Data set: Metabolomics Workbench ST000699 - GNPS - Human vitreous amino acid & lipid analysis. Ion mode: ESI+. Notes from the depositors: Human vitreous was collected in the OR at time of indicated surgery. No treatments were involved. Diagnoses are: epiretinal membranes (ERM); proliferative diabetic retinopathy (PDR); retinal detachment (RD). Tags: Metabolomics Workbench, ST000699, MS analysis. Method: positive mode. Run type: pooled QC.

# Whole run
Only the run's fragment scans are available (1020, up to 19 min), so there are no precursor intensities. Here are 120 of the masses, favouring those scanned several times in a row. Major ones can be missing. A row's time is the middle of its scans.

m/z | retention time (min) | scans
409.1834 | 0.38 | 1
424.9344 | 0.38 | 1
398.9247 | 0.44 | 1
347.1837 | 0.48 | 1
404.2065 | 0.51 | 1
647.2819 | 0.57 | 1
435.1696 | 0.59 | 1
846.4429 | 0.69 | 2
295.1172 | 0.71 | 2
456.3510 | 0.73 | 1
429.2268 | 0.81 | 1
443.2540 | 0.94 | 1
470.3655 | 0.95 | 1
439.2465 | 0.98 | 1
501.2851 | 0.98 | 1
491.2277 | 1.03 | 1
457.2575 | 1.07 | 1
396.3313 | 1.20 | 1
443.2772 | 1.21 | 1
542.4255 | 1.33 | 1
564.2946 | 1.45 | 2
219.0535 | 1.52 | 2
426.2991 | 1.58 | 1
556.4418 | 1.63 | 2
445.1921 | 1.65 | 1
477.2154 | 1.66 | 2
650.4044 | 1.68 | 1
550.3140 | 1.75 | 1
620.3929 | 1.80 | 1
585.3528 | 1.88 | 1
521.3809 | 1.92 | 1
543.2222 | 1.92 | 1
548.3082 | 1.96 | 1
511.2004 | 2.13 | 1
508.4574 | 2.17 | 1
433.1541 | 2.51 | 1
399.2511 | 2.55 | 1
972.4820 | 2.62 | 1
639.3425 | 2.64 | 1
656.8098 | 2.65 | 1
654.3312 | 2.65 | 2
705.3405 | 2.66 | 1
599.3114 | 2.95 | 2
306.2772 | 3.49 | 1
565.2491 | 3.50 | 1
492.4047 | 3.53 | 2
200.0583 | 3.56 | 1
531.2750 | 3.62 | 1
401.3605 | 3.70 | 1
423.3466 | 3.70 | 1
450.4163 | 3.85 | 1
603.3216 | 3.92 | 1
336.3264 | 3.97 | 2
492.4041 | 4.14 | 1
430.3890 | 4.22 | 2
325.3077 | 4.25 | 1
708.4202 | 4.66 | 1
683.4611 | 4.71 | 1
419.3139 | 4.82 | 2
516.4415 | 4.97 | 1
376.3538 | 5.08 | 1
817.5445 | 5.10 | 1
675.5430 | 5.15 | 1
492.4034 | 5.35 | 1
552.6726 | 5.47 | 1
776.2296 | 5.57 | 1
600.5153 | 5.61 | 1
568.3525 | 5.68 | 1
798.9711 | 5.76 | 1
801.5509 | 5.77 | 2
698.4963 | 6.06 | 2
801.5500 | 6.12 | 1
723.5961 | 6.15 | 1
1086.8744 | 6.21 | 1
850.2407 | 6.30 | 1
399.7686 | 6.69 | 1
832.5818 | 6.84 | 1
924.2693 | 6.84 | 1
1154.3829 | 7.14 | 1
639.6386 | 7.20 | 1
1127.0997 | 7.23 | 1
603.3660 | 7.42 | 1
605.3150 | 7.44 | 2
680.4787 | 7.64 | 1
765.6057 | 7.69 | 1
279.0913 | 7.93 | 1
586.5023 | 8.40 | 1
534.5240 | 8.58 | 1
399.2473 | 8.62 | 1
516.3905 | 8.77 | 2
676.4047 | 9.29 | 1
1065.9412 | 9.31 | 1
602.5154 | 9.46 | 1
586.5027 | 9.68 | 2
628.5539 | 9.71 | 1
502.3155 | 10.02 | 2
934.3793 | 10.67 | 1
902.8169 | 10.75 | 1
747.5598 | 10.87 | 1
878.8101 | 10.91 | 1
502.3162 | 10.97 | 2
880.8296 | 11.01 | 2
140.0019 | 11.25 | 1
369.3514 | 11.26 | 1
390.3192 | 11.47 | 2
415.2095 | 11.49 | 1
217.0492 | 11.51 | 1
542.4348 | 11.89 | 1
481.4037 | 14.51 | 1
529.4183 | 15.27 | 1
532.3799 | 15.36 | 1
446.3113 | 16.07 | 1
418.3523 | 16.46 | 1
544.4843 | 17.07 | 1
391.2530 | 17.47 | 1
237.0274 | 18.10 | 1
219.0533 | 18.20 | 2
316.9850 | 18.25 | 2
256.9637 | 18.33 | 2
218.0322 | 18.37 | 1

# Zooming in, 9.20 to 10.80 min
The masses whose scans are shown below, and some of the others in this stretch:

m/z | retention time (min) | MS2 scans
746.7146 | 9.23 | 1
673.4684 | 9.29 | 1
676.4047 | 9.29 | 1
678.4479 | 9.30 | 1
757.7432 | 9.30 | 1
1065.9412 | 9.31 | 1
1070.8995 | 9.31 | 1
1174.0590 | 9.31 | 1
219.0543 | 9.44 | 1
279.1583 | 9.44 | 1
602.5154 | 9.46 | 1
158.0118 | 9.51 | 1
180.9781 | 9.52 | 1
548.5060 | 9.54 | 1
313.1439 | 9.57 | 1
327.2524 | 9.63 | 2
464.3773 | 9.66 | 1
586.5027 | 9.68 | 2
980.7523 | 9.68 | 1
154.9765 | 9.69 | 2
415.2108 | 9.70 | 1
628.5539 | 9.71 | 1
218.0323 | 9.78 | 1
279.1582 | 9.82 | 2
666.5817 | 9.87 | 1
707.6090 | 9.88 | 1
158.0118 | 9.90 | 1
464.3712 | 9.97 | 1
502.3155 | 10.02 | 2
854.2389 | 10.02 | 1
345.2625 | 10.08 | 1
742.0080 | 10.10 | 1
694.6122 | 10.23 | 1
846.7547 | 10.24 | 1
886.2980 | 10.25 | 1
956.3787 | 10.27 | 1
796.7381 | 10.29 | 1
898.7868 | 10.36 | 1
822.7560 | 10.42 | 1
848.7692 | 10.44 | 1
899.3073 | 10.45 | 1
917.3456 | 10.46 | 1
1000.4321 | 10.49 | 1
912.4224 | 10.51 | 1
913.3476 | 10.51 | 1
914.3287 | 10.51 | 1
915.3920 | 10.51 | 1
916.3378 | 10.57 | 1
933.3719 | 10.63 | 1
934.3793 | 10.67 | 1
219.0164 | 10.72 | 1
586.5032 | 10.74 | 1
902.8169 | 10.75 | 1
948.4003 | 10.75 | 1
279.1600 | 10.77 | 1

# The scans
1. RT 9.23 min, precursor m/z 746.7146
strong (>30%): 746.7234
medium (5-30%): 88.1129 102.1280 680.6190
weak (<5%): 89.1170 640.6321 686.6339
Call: Small ions: 102.1280 C6H16N+, 88.1129 C5H14N+.

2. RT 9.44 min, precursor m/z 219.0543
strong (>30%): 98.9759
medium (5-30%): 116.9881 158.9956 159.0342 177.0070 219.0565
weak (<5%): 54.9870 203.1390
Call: Reads as metal adduct ion. Confidence 0.60.

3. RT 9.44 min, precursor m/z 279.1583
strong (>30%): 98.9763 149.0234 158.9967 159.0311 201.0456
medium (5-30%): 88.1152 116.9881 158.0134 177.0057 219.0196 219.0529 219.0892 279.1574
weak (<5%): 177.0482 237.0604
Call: Reads as calcium adduct ion (CaC10H27N2O4+). Confidence 0.73.

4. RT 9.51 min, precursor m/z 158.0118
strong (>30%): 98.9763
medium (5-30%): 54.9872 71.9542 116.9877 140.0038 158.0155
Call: Reads as inorganic or metal-containing ion. Confidence 0.80.

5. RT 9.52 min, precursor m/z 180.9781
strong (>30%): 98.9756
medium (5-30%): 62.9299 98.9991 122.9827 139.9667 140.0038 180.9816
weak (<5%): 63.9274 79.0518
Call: Reads as inorganic or metal-containing ion. Confidence 0.80.

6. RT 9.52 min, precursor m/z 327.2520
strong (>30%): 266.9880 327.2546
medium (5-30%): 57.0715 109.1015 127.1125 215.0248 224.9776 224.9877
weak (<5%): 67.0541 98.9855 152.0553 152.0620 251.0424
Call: Small ions: 127.1125 C8H15O+, 109.1015 C8H13+, 67.0541 C5H7+.

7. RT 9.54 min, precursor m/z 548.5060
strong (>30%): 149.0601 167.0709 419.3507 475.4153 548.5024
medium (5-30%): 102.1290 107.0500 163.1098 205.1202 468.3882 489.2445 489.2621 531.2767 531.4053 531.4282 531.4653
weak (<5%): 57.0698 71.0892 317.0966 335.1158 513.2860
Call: Likely Irganox 1076, CCCCCCCCCCCCCCCCCCOC(=O)CCc1cc(C(C)(C)C)c(O)c(C(C)(C)C)c1 or a close isomer (C35H62O3, [M+NH4]+). Confidence 0.85. Class: Fatty Acyls.
Annotated peaks: 57.0698 C4H9+; 107.0500 C7H7O+; 149.0601 C9H9O2+; 167.0709 C9H11O3+; 419.3507 C27H47O3+; 475.4153 C31H55O3+ (C4H11N lost); 548.5024 C35H66NO3+ precursor
Ranked candidates for C35H62O3 [M+NH4]+: Irganox 1076, CCCCCCCCCCCCCCCCCCOC(=O)CCc1cc(C(C)(C)C)c(O)c(C(C)(C)C)c1 39%; something else 61%

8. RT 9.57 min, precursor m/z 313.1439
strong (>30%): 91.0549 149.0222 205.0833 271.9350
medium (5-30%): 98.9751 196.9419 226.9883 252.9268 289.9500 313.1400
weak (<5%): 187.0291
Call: Tentative composition C19H21O4+. This spectrum alone may not be enough to confirm it.

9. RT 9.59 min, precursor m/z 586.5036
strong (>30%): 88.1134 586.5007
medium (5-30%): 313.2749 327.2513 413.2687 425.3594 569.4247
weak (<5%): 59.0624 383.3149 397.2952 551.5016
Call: Tentative composition C34H68NO6+. This scan alone may not settle the call.

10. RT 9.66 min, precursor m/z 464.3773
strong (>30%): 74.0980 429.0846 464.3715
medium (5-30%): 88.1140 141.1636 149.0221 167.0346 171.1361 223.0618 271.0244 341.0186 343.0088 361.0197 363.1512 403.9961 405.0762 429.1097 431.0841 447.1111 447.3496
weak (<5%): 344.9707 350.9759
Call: Precursor loses NH3 to 447.3496. Small ions: 141.1636 C10H21+.

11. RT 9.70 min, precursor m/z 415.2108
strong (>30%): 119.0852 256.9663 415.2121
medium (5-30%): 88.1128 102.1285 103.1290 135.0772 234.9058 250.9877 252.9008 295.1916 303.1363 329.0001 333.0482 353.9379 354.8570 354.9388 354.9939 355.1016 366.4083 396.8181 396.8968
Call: Tentative composition C24H31O6+.

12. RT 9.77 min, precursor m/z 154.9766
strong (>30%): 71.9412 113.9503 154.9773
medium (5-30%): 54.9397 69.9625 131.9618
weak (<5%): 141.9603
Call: Reads as inorganic or metal-containing ion. Confidence 0.80.

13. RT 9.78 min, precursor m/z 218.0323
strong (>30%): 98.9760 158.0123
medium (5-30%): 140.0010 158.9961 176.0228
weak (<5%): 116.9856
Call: Reads as calcium adduct ion (CaC6H12NO5+). Confidence 0.62.

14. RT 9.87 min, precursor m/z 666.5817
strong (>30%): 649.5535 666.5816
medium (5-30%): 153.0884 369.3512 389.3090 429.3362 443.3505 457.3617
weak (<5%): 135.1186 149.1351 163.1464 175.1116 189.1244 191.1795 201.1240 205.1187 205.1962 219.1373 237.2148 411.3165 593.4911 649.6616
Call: Ion C44H76NO3+, likely [M+NH4]+ of C44H72O3; structure open. Confidence 0.84.
Annotated peaks: 175.1116 C12H15O+; 191.1795 C14H23+; 205.1962 C15H25+; 219.1373 C14H19O2+; 369.3512 C27H45+; 429.3362 C28H45O3+; 443.3505 C29H47O3+; 593.4911 C40H65O3+ (C4H11N lost); 649.5535 C44H73O3+ (NH3 lost); 666.5816 C44H76NO3+ precursor
Ranked candidates for C44H72O3 [M+NH4]+: CCCCCCCCCCCCCCCC(=O)Oc1cc2c(c(C)c1C)OC(C)(CCC=C(C)CCC=C(C)CCC=C(C)C)CC2 (in silico) 18%; something else 82%

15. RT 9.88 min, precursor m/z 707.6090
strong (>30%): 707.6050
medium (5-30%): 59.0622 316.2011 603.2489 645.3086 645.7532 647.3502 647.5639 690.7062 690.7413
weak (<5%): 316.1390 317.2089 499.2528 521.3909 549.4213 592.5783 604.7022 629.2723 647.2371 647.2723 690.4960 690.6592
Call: Tentative composition C46H79N2O3+. This ion alone may not settle the call.

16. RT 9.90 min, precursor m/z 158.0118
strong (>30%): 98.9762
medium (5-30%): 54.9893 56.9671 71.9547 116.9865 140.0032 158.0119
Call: Reads as inorganic or metal-containing ion. Confidence 0.80.

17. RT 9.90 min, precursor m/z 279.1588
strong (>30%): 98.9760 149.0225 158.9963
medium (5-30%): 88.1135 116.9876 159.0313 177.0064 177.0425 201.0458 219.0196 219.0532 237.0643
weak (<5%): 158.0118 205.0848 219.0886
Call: Reads as calcium adduct ion (CaC10H27N2O4+). Confidence 0.73.

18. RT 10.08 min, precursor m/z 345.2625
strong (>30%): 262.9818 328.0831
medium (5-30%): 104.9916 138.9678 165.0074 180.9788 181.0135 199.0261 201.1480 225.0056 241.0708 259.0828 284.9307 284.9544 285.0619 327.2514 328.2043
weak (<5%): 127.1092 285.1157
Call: Tentative composition C19H37O5+. Much of the strong signal is not assigned to this ion.

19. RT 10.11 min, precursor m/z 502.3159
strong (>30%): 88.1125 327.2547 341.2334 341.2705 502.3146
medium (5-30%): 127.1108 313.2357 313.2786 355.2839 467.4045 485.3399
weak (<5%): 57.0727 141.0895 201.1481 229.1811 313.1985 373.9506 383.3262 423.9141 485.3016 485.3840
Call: Candidate ion formulas, none certain: C29H44NO6+, score 0.59. If C29H44NO6+: assigned product ions: 355.2839 C21H39O4+, 341.2705 C20H37O4+, 341.2334 C19H33O5+, 327.2547 C19H35O4+, 313.2357 C18H33O4+, 229.1811 C13H25O3+, 201.1481 C11H21O3+, 127.1108 C8H15O+.

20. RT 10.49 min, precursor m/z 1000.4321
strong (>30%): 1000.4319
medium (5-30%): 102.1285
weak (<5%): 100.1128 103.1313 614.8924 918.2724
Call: Small ions: 102.1285 C6H16N+, 100.1128 C6H14N+.

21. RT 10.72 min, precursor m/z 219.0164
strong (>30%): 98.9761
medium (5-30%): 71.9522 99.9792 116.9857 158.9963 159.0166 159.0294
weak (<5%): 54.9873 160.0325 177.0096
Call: Reads as calcium adduct ion (CaC4H9N3O5+). Confidence 0.62.

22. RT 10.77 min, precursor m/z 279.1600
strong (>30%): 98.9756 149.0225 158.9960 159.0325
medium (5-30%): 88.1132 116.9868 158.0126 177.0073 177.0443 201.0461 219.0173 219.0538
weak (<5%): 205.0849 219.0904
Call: Reads as calcium adduct ion (CaC10H27N2O4+). Confidence 0.73.

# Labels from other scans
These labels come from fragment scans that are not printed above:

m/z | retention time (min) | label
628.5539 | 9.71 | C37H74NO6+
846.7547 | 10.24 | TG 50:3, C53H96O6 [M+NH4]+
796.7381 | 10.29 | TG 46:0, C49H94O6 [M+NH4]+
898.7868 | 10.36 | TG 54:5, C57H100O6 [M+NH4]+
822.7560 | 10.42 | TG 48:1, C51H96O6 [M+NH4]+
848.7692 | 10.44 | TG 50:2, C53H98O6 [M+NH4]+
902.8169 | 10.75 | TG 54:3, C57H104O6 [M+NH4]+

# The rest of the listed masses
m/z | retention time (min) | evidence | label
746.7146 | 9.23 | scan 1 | unknown
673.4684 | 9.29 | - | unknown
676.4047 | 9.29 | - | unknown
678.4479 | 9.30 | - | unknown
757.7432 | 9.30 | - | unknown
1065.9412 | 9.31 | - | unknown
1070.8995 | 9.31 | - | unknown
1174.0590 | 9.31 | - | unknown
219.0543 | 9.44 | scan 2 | probably a metal adduct ion
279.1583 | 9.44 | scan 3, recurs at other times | probably a calcium adduct ion (perhaps background, or a peak's tail)
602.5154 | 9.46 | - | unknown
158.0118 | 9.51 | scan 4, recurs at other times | probably an inorganic or metal-containing ion (perhaps background, or a peak's tail)
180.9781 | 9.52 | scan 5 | probably an inorganic or metal-containing ion
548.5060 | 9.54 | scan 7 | likely Irganox 1076 or an isomer, C35H62O3 [M+NH4]+, usually a lab contaminant
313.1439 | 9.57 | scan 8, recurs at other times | tentatively C19H21O4+ (perhaps background, or a peak's tail)
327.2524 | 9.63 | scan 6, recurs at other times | unknown (perhaps background, or a peak's tail)
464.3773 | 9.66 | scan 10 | unknown
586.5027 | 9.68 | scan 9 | tentatively C34H68NO6+
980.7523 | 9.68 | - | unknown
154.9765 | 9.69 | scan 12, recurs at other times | probably an inorganic or metal-containing ion (perhaps background, or a peak's tail)
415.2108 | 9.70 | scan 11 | tentatively C24H31O6+
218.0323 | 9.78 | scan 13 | probably a calcium adduct ion
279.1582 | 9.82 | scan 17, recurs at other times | probably a calcium adduct ion (perhaps background, or a peak's tail)
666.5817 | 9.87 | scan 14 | probably C44H72O3 [M+NH4]+
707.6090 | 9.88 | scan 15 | tentatively C46H79N2O3+
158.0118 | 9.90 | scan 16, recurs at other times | probably an inorganic or metal-containing ion (perhaps background, or a peak's tail)
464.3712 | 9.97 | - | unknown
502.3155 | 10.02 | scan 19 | unknown
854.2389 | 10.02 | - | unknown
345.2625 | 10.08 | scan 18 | tentatively C19H37O5+ (the spectrum may be mixed)
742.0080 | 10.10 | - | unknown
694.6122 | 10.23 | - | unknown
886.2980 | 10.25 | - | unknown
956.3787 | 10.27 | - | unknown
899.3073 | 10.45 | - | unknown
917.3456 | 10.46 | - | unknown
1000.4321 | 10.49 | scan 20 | unknown
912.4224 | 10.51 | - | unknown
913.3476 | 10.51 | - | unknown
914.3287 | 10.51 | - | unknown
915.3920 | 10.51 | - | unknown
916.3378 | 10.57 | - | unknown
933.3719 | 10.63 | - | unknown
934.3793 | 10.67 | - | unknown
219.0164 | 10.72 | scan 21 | probably a calcium adduct ion
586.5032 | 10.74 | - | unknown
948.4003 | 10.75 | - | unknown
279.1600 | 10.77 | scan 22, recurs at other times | probably a calcium adduct ion (perhaps background, or a peak's tail)